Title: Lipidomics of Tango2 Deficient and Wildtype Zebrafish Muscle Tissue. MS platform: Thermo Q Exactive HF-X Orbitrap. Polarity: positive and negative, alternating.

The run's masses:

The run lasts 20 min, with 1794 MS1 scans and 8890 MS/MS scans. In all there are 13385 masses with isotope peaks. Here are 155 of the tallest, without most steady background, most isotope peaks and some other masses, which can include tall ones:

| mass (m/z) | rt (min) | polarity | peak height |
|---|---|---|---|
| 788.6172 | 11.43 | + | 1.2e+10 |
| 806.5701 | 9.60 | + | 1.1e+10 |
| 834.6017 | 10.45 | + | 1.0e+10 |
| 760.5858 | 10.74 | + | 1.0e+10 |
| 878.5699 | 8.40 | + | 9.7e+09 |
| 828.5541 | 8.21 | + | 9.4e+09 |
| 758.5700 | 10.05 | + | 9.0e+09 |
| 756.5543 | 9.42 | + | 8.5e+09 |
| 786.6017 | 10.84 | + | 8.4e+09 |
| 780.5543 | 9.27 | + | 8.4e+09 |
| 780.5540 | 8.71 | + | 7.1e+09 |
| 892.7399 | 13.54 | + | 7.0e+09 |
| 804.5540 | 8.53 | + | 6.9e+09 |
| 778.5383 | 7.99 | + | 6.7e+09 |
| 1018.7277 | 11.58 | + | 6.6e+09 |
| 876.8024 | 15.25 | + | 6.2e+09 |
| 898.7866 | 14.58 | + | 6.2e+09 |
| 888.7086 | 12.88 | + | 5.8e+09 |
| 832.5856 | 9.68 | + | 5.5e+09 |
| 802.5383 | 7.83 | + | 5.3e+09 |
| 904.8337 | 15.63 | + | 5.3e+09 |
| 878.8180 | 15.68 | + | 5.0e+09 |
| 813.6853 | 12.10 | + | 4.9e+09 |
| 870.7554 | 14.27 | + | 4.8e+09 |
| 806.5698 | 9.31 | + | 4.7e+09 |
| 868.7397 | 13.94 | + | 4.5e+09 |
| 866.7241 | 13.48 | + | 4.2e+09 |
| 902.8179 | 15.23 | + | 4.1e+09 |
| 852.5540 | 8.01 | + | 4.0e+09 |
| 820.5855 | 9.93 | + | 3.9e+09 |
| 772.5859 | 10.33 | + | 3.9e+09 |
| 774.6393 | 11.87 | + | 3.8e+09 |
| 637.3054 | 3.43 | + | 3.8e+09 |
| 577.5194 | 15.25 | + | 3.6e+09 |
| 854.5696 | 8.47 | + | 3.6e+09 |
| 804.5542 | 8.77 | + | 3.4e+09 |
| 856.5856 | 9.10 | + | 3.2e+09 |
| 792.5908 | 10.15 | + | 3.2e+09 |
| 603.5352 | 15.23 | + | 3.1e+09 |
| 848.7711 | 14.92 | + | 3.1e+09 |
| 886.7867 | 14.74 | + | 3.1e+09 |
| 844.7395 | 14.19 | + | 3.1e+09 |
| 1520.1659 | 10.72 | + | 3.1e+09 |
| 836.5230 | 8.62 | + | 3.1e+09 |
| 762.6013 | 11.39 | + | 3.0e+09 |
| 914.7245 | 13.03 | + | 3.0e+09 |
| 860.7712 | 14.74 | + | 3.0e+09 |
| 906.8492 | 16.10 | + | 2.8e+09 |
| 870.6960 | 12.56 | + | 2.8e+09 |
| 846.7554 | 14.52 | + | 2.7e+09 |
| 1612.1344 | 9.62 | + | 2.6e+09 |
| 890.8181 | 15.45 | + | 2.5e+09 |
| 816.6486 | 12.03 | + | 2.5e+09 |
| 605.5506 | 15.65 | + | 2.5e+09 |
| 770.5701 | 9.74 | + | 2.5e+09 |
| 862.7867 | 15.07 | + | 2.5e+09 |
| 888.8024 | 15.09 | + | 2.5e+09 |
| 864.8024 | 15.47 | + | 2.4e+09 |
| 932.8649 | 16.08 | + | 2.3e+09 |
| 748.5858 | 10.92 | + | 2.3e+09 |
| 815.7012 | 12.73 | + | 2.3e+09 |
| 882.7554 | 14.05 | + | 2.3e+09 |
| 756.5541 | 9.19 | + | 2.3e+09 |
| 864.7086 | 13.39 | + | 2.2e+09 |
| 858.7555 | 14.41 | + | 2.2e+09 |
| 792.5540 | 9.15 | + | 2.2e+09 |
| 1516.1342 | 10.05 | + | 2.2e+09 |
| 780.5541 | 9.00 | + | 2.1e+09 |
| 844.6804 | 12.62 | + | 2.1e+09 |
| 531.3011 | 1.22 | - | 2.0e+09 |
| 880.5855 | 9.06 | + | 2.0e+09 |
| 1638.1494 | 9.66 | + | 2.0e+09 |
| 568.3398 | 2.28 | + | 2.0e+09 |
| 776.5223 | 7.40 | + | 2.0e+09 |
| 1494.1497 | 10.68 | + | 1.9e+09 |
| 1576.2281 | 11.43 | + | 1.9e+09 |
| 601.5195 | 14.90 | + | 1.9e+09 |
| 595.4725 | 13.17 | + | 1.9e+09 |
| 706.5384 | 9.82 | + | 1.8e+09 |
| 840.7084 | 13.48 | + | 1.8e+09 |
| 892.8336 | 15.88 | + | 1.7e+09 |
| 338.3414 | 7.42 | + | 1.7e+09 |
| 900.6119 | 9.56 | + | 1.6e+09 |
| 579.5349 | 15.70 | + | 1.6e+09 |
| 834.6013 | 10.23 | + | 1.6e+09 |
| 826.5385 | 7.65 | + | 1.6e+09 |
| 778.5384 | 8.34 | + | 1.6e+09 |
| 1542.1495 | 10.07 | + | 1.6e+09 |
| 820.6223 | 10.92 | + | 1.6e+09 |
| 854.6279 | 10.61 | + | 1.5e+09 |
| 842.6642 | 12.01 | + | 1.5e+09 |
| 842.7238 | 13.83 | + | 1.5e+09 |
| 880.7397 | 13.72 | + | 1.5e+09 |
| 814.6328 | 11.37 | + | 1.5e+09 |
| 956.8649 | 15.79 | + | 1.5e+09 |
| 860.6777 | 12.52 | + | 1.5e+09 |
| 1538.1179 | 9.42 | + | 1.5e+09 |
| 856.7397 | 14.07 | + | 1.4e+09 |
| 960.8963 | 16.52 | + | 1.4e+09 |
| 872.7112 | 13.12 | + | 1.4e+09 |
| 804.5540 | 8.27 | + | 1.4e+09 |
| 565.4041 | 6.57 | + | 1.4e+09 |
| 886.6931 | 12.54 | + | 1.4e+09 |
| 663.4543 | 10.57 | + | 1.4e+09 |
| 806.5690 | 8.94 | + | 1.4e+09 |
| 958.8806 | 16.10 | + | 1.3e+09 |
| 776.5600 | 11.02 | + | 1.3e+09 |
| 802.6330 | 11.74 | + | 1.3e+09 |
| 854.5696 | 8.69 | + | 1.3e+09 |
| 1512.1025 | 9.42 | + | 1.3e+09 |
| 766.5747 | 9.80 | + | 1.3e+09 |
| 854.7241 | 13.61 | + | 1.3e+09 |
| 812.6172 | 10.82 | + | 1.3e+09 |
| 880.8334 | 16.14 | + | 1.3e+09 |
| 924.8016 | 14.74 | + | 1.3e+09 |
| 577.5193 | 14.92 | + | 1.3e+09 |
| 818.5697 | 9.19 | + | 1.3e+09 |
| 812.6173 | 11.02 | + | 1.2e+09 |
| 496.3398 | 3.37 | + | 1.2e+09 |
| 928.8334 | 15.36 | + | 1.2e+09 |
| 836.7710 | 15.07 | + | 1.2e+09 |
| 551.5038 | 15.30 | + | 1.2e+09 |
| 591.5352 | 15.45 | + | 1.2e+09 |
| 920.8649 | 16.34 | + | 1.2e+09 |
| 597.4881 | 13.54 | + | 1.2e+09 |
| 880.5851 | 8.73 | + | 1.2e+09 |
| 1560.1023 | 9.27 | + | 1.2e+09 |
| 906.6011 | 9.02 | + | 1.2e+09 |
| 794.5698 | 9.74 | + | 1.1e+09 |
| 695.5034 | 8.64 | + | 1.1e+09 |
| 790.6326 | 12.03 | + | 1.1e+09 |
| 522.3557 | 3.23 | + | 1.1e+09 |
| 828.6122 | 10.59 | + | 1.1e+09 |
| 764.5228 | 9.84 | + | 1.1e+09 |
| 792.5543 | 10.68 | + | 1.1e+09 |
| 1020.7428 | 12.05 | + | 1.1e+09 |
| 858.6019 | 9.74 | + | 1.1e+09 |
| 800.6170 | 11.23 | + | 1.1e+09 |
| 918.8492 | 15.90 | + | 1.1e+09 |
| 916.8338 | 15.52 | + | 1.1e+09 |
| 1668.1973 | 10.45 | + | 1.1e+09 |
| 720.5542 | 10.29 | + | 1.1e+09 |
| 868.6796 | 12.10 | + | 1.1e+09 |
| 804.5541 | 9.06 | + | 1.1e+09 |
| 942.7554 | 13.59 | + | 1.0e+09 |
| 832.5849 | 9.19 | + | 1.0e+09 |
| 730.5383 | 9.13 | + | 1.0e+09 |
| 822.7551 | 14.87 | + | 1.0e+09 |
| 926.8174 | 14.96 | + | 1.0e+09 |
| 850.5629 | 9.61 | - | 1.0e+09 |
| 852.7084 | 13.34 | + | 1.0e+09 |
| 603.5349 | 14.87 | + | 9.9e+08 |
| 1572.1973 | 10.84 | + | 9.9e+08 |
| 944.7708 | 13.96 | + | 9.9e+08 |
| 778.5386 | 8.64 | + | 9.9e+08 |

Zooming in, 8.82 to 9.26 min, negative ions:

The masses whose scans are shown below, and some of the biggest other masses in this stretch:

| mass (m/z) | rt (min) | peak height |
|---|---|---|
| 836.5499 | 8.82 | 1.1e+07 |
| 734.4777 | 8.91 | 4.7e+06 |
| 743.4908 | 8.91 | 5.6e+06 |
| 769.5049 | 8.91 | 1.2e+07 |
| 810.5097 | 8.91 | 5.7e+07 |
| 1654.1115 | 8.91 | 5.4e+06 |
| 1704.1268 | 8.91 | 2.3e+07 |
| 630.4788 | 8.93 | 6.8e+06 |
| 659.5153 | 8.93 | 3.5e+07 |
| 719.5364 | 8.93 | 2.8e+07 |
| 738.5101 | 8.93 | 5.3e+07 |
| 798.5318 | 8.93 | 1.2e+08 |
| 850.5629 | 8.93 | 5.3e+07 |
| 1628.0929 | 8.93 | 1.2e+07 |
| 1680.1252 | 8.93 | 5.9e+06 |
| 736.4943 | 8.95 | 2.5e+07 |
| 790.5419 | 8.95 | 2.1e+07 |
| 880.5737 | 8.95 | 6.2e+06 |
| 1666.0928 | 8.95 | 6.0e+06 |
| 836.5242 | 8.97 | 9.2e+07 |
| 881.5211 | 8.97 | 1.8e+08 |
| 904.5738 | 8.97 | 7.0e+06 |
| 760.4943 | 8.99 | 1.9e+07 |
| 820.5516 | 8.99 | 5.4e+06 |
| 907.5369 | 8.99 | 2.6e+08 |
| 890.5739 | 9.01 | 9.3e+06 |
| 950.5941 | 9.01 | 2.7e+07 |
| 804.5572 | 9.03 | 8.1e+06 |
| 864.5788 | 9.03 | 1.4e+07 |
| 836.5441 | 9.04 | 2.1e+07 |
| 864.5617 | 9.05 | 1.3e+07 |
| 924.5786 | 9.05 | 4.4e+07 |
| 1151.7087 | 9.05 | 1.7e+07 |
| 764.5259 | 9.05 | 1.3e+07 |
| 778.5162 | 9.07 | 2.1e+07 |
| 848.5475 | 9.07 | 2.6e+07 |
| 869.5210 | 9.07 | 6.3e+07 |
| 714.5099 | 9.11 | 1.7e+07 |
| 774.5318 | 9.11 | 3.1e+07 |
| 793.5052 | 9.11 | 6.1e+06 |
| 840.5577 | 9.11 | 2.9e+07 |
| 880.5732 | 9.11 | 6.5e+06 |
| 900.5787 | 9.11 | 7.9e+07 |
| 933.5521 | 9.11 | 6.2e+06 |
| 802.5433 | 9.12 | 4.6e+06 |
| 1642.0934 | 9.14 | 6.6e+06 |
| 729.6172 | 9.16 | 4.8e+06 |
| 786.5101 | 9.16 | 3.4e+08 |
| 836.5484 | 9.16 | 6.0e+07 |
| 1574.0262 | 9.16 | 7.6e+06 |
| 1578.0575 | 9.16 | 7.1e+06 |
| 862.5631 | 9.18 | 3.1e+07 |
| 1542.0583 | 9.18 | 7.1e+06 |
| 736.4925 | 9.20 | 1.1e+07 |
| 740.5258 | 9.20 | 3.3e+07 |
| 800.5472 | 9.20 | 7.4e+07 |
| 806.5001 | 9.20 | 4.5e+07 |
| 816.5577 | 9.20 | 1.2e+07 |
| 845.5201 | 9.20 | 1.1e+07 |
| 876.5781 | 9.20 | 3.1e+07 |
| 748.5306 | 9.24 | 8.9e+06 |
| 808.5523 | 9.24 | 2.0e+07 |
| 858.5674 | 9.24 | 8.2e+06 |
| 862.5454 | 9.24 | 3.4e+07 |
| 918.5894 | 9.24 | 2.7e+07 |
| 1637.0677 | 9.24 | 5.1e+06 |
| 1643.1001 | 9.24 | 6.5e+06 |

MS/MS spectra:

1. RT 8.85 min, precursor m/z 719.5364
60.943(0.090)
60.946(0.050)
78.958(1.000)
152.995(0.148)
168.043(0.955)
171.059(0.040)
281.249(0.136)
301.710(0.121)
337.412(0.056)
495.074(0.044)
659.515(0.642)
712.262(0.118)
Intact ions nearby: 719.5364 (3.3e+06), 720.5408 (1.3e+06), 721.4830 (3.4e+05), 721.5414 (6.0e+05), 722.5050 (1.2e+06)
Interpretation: sphingomyelin; SM 32:1;O2; C37H75N2O6P; [M+HCOO]-.
Annotated peaks:
168.043 = C8H8O4-•
281.249 = C18H33O2-
659.515 = C36H72N2O6P- (loss of C2H4O2)

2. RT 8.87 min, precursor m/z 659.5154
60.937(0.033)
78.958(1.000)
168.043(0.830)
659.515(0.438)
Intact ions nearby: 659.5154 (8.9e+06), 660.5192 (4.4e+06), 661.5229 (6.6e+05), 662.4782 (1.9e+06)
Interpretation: Appears at about the same time as scan 1, which has this ion among its fragments, so it may be a piece formed before the scan. Going by this scan only: Best ion formula, uncertain: C36H72N2O6P-. A better scan would help confirm this.

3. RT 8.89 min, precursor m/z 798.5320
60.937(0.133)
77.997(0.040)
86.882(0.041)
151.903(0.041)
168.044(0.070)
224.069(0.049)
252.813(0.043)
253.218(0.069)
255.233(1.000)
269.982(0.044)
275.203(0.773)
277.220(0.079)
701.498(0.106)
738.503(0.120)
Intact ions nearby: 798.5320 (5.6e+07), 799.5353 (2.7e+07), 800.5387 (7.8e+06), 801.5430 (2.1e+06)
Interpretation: Likely formula C42H76NO8P ([M+HCOO]-, ion C43H77NO10P-). (p = 0.78). Likely class: Glycerophospholipids.
Annotated peaks:
168.044 = C4H11NO4P-
253.218 = C16H29O2-
255.233 = C16H31O2-
269.982 = C9H5NO7P-
275.203 = C18H27O2-
277.220 = C18H29O2-
701.498 = C42H70O6P-

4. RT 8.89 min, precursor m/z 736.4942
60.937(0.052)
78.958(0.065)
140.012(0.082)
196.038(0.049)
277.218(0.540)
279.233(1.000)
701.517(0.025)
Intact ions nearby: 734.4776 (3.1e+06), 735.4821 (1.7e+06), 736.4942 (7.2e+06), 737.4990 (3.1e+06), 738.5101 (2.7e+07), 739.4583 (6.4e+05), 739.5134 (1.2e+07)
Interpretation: Level 3: PE 18:2_18:3 | C41H72NO8P | [M-H]-.
Annotated peaks:
140.012 = C2H7NO4P-
277.218 = C18H29O2-
279.233 = C18H31O2-

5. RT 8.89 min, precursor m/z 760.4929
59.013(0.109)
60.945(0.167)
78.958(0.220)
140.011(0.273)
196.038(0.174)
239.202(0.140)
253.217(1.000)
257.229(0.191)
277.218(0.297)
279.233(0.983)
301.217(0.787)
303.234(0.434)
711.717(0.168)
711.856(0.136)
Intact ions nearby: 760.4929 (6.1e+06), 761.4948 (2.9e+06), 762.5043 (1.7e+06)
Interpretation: Best ion formula, uncertain: C41H72NNaO8P-. This ion alone may not settle the call. (p = 0.75).
Annotated peaks:
140.011 = C6H4O4-•
239.202 = C15H27O2-
257.229 = C19H29-
277.218 = C18H29O2-
279.233 = C16H32NaO2-
301.217 = C18H30NaO2-
303.234 = C20H31O2-

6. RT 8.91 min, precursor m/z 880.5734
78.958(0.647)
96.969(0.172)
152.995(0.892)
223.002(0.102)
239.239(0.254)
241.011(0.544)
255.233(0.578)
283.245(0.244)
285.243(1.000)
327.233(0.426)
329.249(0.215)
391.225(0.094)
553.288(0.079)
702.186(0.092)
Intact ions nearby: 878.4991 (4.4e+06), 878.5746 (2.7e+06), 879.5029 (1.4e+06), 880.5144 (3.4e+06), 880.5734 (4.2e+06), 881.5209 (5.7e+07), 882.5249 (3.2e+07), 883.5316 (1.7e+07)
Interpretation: Best ion formula, uncertain: C48H83NO11P-. This ion alone may not settle the call.

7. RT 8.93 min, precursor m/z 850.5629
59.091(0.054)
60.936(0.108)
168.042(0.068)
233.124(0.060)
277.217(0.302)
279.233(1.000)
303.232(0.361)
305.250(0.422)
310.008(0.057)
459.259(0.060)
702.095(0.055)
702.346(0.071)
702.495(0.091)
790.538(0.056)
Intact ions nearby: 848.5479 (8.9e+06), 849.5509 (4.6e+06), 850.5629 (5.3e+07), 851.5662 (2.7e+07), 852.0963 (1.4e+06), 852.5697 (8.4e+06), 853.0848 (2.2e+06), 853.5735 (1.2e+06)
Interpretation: Level 3: PC 38:6 | C46H80NO8P | [M+HCOO]-.
Annotated peaks:
277.217 = C18H29O2-
279.233 = C18H31O2-
305.250 = C20H33O2-

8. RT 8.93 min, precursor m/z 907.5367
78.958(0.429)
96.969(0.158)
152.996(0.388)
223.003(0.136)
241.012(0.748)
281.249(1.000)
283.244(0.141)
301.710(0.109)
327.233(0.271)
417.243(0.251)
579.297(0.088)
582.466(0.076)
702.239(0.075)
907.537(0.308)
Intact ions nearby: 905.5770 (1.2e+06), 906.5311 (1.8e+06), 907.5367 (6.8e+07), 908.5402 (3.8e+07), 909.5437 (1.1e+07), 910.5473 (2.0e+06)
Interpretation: Fragments are those of a phosphatidylinositol. Mass fits PI 18:1_22:6, C49H81O13P, as [M-H]-. Double-bond positions are not determined.
Annotated peaks:
152.996 = C3H6O5P-
223.003 = C6H8O7P-
241.012 = C6H10O8P-
281.249 = C18H33O2-
283.244 = C21H31-
327.233 = C15H36O5P-
417.243 = C21H38O6P-
579.297 = C27H48O11P-
907.537 = C49H80O13P- precursor

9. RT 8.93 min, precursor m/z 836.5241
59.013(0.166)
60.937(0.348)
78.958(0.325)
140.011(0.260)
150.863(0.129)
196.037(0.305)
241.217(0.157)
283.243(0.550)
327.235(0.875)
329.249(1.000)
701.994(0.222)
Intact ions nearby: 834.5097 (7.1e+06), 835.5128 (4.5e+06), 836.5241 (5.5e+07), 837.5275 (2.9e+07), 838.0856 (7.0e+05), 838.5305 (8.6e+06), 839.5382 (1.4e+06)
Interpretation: Lipid: PE 22:5_22:6 (C49H76NO8P, [M-H]-).
Annotated peaks:
327.235 = C22H31O2-
329.249 = C22H33O2-

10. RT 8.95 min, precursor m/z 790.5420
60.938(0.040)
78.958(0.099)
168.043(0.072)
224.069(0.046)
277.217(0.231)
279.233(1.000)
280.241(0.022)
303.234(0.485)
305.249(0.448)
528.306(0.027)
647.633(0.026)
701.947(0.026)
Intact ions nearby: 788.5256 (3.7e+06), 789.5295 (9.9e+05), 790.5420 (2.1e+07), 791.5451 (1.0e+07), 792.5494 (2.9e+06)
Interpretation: Likely formula C45H78NO8P ([M-H]-, ion C45H77NO8P-). (p = 0.78). Likely class: Glycerophospholipids.
Possible structures for C45H78NO8P [M-H]- (probability):
0.29 PE-NMe2(18:3(9Z,12Z,15Z)/20:3(8Z,11Z,14Z)), CCC=CCC=CCC=CCCCCCCCC(=O)OCC(COP(=O)(O)OCCN(C)C)OC(=O)CCCCCCC=CCC=CCC=CCCCCC
0.23 PE-NMe2(20:4(8Z,11Z,14Z,17Z)/18:2(9Z,12Z)), CCC=CCC=CCC=CCC=CCCCCCCC(=O)OCC(COP(=O)(O)OCCN(C)C)OC(=O)CCCCCCCC=CCC=CCCCCC
0.48 not listed
Annotated peaks:
168.043 = C4H11NO4P-
277.217 = C18H29O2-
279.233 = C18H31O2-
303.234 = C20H31O2-
305.249 = C20H33O2-

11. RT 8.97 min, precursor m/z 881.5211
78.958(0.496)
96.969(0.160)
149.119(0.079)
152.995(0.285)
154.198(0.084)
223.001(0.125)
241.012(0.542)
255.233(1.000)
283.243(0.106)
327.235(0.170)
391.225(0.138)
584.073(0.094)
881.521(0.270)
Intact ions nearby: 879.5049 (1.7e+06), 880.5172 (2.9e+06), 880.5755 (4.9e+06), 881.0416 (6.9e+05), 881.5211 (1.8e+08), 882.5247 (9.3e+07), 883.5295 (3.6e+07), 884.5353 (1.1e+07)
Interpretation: The fragments point to phosphatidylinositol: PI 16:0_22:6, C47H79O13P, [M-H]-.
Annotated peaks:
149.119 = C7H17O3-
223.001 = C6H8O7P-
241.012 = C6H10O8P-
255.233 = C16H31O2-
327.235 = C22H31O2-
881.521 = C47H78O13P- precursor

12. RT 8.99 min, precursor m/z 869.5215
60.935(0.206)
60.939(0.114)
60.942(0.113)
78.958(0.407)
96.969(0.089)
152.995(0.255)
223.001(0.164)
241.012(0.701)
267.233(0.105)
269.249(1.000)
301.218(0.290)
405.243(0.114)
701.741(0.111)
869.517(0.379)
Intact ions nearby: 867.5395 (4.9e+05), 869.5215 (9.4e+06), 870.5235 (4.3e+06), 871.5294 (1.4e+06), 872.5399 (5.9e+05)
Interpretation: [M-H]- of PI 17:0_20:5, C46H79O13P (rule-based lipid annotation).
Annotated peaks:
223.001 = C6H8O7P-
241.012 = C6H10O8P-
269.249 = C17H33O2-
301.218 = C20H29O2-
405.243 = C20H38O6P-
869.517 = C46H78O13P- precursor

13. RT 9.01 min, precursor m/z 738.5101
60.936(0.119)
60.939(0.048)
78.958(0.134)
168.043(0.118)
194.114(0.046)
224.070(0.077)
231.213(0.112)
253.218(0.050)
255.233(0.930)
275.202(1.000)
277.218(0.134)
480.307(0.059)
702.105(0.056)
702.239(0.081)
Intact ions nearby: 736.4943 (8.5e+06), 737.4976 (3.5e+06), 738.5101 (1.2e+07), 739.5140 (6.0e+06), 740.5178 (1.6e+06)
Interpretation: Likely formula C41H74NO8P ([M-H]-, ion C41H73NO8P-). (p = 0.97). Likely class: Glycerophospholipids.
Possible structures for C41H74NO8P [M-H]- (probability):
0.20 CCC=CCC=CCC=CCC=CCCCCC(=O)OC(COC(=O)CCCCCCCCCCCCCCC)COP(=O)(O)OCCN(C)C
0.19 CCC=CCC=CCC=CCC=CCCCCC(=O)OCC(COP(=O)(O)OCCN(C)C)OC(=O)CCCCCCCCCCCCCCC
0.61 not listed
Annotated peaks:
224.070 = C7H15NO5P-
231.213 = C17H27-
253.218 = C16H29O2-
255.233 = C16H31O2-
275.202 = C18H27O2-
277.218 = C18H29O2-

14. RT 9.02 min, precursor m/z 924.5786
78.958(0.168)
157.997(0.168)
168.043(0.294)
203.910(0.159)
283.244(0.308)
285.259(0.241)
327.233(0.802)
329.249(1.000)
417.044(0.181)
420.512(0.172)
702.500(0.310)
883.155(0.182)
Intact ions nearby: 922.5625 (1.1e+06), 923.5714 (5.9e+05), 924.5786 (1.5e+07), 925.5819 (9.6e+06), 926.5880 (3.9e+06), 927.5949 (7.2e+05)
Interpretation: A weak lead: PC 44:11, C52H82NO8P, [M+HCOO]-. A better scan would help confirm this. (p = 0.67).
Annotated peaks:
168.043 = C4H11NO4P-
283.244 = C21H31-
285.259 = C21H33-
327.233 = C15H36O5P-
329.249 = C22H33O2-

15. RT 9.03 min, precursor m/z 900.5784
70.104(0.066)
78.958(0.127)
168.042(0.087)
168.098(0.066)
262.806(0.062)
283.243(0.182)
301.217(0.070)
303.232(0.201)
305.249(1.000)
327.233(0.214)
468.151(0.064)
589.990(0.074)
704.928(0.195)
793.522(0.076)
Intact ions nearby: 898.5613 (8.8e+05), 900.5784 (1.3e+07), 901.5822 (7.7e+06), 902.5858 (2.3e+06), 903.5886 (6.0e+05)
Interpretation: Probably PC 42:9, C50H82NO8P, as [M+HCOO]-. A better scan would help confirm this. (p = 0.75).
Annotated peaks:
305.249 = C20H33O2-
793.522 = C48H74O7P-

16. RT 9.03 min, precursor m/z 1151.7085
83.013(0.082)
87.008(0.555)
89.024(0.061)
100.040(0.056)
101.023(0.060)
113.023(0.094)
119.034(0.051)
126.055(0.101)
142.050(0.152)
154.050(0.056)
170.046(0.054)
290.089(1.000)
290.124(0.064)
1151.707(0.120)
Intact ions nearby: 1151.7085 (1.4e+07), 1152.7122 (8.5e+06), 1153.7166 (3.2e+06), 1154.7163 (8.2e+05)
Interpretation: Likely formula C57H104N2O21 ([M-H]-, ion C57H103N2O21-). (p = 0.93).
Annotated peaks:
170.046 = C7H8NO4-
290.089 = C11H16NO8-
1151.707 = C57H103N2O21- precursor

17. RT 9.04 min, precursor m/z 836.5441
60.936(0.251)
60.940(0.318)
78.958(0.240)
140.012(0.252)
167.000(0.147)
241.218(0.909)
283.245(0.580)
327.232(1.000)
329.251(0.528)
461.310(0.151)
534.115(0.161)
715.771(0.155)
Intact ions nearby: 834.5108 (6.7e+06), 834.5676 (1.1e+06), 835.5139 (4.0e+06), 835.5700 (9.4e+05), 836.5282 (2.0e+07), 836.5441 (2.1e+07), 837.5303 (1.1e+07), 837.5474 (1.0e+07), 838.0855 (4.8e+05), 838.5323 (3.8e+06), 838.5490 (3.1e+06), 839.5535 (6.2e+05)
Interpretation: Best ion formula, uncertain: C46H79NO10P-. This ion alone may not settle the call. (p = 0.79).
Annotated peaks:
140.012 = C2H7NO4P-
241.218 = C15H29O2-
283.245 = C21H31-
327.232 = C15H36O5P-
329.251 = C22H33O2-
461.310 = C27H44NO3P-•

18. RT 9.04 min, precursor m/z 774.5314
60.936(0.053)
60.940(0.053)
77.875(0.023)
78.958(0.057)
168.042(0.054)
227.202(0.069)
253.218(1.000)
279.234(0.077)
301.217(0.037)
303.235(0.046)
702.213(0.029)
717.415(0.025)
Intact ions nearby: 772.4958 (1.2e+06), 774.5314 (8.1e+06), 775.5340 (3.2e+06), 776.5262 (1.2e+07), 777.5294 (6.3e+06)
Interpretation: [M+HCOO]- of PC 32:2, C40H76NO8P. (p = 0.92).
Annotated peaks:
227.202 = C14H27O2-
253.218 = C16H29O2-
279.234 = C18H31O2-
303.235 = C20H31O2-

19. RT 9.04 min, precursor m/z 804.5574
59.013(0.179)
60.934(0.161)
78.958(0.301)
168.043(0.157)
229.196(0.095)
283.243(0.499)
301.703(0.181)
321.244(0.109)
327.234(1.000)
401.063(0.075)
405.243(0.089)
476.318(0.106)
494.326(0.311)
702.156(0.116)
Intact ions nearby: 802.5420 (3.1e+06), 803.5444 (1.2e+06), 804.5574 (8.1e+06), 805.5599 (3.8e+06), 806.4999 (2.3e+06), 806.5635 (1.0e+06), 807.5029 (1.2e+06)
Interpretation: Best ion formula, uncertain: C46H79NO8P-. (p = 0.69). Likely class: Glycerophospholipids.
Annotated peaks:
168.043 = C8H8O4-•
229.196 = C17H25-
321.244 = C20H33O3-
327.234 = C22H31O2-
405.243 = C20H38O6P-
476.318 = C24H47NO6P-
494.326 = C24H49NO7P-

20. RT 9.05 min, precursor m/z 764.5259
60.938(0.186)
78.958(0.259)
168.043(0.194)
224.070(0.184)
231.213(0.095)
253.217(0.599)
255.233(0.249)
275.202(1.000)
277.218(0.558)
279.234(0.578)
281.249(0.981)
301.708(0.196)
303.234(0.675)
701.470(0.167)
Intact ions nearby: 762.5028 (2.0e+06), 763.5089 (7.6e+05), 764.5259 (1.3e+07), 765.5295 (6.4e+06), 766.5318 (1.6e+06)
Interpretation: Likely formula C43H76NO8P ([M-H]-, ion C43H75NO8P-). (p = 0.93). Likely class: Glycerophospholipids.
Possible structures for C43H76NO8P [M-H]- (probability):
0.23 CCC=CCC=CCC=CCC=CCCCCC(=O)OC(COC(=O)CCCCCCCCCC=CCCCCCC)COP(=O)(O)OCCN(C)C
0.77 not listed
Annotated peaks:
224.070 = C7H15NO5P-
231.213 = C17H27-
255.233 = C16H31O2-
275.202 = C18H27O2-
277.218 = C18H29O2-
279.234 = C18H31O2-
281.249 = C18H33O2-
303.234 = C20H31O2-

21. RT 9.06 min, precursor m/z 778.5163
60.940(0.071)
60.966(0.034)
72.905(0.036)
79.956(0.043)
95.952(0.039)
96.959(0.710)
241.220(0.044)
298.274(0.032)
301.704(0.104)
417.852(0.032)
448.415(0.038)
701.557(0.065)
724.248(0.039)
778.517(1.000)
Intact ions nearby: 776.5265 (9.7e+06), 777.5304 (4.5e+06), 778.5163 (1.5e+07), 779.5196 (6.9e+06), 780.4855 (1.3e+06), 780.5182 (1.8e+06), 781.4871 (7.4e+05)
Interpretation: Best ion formula, uncertain: C40H76NO11S-.

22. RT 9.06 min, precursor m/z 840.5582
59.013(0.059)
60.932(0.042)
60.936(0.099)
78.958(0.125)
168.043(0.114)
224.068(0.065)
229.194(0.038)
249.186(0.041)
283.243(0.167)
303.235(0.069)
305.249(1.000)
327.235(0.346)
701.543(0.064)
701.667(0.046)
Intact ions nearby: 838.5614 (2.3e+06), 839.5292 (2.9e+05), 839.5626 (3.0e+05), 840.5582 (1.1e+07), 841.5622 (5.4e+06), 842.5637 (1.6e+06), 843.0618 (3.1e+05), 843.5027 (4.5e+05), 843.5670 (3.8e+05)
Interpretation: Likely formula C49H80NO8P ([M-H]-, ion C49H79NO8P-). (p = 0.94). Likely class: Glycerophospholipids.
Possible structures for C49H80NO8P [M-H]- (probability):
0.19 CCC=CCC=CCC=CCC=CCC=CCC=CCCC(=O)OC(COC(=O)CCCCCCC=CCC=CCC=CCCCCC)COP(=O)(O)OCCN(C)C
0.16 CCC=CCC=CCC=CCC=CCC=CCC=CCCC(=O)OCC(COP(=O)(O)OCCN(C)C)OC(=O)CCCCCCC=CCC=CCC=CCCCCC
0.65 not listed
Annotated peaks:
249.186 = C16H25O2-
303.235 = C20H31O2-
305.249 = C20H33O2-
327.235 = C22H31O2-

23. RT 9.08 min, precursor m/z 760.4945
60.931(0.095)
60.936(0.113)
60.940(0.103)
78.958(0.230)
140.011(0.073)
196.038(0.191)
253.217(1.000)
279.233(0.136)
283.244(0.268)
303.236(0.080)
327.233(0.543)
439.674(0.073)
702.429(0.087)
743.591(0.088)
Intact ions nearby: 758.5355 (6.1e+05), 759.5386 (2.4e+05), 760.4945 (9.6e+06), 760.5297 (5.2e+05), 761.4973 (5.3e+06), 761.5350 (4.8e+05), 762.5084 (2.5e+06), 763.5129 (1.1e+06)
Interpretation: Level 3: PE 16:1_22:6 | C43H72NO8P | [M-H]-.
Annotated peaks:
196.038 = C5H11NO5P-
253.217 = C16H29O2-
283.244 = C21H31-
327.233 = C15H36O5P-

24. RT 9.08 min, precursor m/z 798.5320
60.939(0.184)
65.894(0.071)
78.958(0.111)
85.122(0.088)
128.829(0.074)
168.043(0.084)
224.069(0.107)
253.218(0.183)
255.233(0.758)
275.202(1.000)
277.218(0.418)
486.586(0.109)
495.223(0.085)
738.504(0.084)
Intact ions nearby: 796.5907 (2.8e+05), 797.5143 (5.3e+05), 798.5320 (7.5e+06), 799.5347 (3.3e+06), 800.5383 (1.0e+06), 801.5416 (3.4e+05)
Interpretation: Best ion formula, uncertain: C43H77NO10P-. (p = 0.81). Likely class: Glycerophospholipids.
Annotated peaks:
253.218 = C16H29O2-
255.233 = C16H31O2-
275.202 = C18H27O2-
277.218 = C18H29O2-

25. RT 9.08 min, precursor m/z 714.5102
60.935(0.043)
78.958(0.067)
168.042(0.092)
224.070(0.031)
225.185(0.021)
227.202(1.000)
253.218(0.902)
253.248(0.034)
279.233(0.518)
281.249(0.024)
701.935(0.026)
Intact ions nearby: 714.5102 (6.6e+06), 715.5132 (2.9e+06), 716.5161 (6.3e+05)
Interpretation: Likely formula C39H74NO8P ([M-H]-, ion C39H73NO8P-). (p = 0.93). Likely class: Glycerophospholipids.
Possible structures for C39H74NO8P [M-H]- (probability):
0.26 CCCCCC=CCC=CCCCCCCCC(=O)OC(COC(=O)CCCCCCCCCCCCC)COP(=O)(O)OCCN(C)C
0.22 CCCCCC=CCC=CCCCCCCCC(=O)OCC(COP(=O)(O)OCCN(C)C)OC(=O)CCCCCCCCCCCCC
0.52 not listed
Annotated peaks:
227.202 = C14H27O2-
253.218 = C16H29O2-
279.233 = C18H31O2-

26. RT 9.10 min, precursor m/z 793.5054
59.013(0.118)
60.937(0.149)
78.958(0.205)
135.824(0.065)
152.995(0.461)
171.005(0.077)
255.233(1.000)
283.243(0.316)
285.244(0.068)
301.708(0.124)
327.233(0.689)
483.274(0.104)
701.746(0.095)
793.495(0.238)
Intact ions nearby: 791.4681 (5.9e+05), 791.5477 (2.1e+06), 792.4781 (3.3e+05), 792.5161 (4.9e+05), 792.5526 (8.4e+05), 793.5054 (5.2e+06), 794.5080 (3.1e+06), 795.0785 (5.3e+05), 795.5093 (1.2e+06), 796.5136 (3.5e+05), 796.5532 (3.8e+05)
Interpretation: phosphatidylglycerol (or its isomer BMP); PG 16:0_22:6; C44H75O10P; [M-H]-.
Annotated peaks:
255.233 = C16H31O2-
285.244 = C17H33O3-
483.274 = C22H44O9P-

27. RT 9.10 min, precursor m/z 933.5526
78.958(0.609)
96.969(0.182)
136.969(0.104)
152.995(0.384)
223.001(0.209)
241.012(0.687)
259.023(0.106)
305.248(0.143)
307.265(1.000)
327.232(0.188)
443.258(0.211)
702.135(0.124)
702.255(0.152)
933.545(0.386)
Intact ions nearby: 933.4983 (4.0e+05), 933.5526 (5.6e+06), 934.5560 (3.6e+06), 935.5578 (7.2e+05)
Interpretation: Lipid: PI 20:2_22:6 (C51H83O13P, [M-H]-).
Annotated peaks:
241.012 = C6H10O8P-
259.023 = C6H12O9P-
307.265 = C20H35O2-
327.232 = C15H36O5P-
443.258 = C23H40O6P-
933.545 = C51H82O13P- precursor

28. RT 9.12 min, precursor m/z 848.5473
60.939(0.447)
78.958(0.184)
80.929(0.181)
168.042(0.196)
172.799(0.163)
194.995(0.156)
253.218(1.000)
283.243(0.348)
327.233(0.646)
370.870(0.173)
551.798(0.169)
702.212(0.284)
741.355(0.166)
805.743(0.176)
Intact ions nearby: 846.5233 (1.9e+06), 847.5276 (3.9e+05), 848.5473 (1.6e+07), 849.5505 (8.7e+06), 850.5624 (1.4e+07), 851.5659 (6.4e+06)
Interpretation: Best ion formula, uncertain: C47H79NO10P-.

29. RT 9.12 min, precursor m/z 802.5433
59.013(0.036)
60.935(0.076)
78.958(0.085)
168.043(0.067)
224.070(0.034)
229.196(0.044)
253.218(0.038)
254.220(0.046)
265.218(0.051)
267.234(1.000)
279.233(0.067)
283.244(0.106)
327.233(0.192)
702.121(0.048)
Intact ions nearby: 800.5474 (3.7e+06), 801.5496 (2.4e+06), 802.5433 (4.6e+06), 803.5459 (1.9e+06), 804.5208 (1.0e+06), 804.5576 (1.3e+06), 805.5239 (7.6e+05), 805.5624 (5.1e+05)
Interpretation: A weak lead: PC 38:7, C46H78NO8P, [M-H]-. This ion alone may not settle the call. (p = 0.57).
Annotated peaks:
265.218 = C17H29O2-
267.234 = C17H31O2-
279.233 = C18H31O2-
283.244 = C21H31-

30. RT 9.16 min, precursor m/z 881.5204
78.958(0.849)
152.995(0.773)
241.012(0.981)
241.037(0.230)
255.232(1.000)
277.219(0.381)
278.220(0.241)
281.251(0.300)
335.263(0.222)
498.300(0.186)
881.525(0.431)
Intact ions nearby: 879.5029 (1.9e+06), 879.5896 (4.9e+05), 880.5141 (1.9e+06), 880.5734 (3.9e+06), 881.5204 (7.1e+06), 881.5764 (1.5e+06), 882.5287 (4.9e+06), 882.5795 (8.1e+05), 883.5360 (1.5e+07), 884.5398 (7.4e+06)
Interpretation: Ion formula C47H78O13P-; adduct and structure open.

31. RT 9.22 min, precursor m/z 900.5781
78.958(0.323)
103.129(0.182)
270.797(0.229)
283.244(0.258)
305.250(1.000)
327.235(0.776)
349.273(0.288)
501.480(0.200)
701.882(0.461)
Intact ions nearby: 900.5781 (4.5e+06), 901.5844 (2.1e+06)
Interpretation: Probably PC 42:9, C50H82NO8P, as [M+HCOO]-. (p = 0.80).
Annotated peaks:
283.244 = C21H31-
305.250 = C20H33O2-
327.235 = C22H31O2-

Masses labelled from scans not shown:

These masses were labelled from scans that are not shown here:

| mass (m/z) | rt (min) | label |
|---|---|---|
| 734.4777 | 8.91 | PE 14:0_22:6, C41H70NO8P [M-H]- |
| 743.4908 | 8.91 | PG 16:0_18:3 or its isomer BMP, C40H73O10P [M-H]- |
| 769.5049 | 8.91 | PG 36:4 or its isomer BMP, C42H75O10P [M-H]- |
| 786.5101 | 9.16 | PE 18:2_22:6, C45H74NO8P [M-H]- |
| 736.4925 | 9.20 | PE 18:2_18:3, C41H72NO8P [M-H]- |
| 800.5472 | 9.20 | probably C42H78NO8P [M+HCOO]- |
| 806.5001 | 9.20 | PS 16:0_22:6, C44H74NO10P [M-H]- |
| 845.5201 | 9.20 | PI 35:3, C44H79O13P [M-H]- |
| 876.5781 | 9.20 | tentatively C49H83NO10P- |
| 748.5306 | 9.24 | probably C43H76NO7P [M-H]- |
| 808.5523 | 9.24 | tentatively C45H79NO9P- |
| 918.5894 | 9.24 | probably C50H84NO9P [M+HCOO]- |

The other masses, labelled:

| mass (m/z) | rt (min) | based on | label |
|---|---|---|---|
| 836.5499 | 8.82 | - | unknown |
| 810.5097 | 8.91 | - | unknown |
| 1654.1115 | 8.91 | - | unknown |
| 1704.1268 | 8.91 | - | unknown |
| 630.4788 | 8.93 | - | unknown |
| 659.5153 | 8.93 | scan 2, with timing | C36H72N2O6P-, probably an in-source fragment of the molecule that gives 719.5364 (SM 32:1;O2) |
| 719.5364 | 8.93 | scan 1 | SM 32:1;O2, C37H75N2O6P [M+HCOO]- |
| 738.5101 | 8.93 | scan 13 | probably C41H74NO8P [M-H]- |
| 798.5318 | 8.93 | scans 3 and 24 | probably C42H76NO8P [M+HCOO]- |
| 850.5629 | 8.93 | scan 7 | PC 38:6, C46H80NO8P [M+HCOO]- |
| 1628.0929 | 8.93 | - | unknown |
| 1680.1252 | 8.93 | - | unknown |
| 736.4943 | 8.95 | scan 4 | PE 18:2_18:3, C41H72NO8P [M-H]- |
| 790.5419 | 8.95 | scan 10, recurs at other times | probably C45H78NO8P [M-H]- (perhaps background, or a peak's tail) |
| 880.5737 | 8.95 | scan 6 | tentatively C48H83NO11P- |
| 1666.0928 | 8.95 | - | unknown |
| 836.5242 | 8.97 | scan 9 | PE 22:5_22:6, C49H76NO8P [M-H]- |
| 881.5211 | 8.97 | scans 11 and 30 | PI 16:0_22:6, C47H79O13P [M-H]- |
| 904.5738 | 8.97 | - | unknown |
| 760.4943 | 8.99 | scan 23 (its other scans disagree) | PE 16:1_22:6, C43H72NO8P [M-H]- |
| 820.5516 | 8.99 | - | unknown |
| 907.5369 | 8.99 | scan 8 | PI 18:1_22:6, C49H81O13P [M-H]- |
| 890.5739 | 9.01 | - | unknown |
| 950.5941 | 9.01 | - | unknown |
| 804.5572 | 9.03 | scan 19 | tentatively C46H79NO8P- |
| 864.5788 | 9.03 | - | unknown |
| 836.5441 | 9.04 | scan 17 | tentatively C46H79NO10P- |
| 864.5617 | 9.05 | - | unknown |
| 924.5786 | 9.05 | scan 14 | tentatively PC 44:11, C52H82NO8P [M+HCOO]- |
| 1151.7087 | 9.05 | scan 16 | probably C57H104N2O21 [M-H]- |
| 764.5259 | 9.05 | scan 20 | probably C43H76NO8P [M-H]- |
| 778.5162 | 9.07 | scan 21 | tentatively C40H76NO11S- |
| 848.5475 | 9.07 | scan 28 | tentatively C47H79NO10P- |
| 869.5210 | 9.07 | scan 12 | PI 17:0_20:5, C46H79O13P [M-H]- |
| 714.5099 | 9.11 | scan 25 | probably C39H74NO8P [M-H]- |
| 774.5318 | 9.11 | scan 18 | PC 32:2, C40H76NO8P [M+HCOO]- |
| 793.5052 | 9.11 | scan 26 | PG 16:0_22:6 or its isomer BMP, C44H75O10P [M-H]- |
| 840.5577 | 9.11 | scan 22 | probably C49H80NO8P [M-H]- |
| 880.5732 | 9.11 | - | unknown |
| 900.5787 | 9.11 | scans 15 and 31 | likely PC 42:9, C50H82NO8P [M+HCOO]- |
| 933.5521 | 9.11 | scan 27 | PI 20:2_22:6, C51H83O13P [M-H]- |
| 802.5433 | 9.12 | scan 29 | tentatively PC 38:7, C46H78NO8P [M-H]- |
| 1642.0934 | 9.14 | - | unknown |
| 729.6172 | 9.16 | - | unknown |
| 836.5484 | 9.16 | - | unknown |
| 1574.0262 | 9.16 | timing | probably [2M-H]- of the molecule that gives 786.5101 (PE 18:2_22:6) |
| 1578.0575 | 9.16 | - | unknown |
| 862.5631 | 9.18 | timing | probably [M+HCOO]- of the molecule that gives 876.5781 (tentatively C47H80NO8P) |
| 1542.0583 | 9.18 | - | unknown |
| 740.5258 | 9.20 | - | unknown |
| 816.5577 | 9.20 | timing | probably [M-H]- of the molecule that gives 876.5781 (tentatively C47H80NO8P) |
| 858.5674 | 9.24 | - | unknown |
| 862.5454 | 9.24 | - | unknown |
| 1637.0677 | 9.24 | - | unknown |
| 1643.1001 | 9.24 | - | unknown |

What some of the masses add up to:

- At 8.93 min, 2 masses probably come from one molecule, SM 32:1;O2 (C37H75N2O6P): 719.5364 [M+HCOO]- and 659.5153 fragment.
- At 9.16 min, 2 masses probably come from one molecule, PE 18:2_22:6 (C45H74NO8P): 786.5101 [M-H]- and 1574.0262 [2M-H]-.
- At 9.20 min, 3 masses probably come from one molecule, C47H80NO8P: 876.5781 [M+CH3COO]-, 816.5577 [M-H]- and 862.5631 [M+HCOO]-.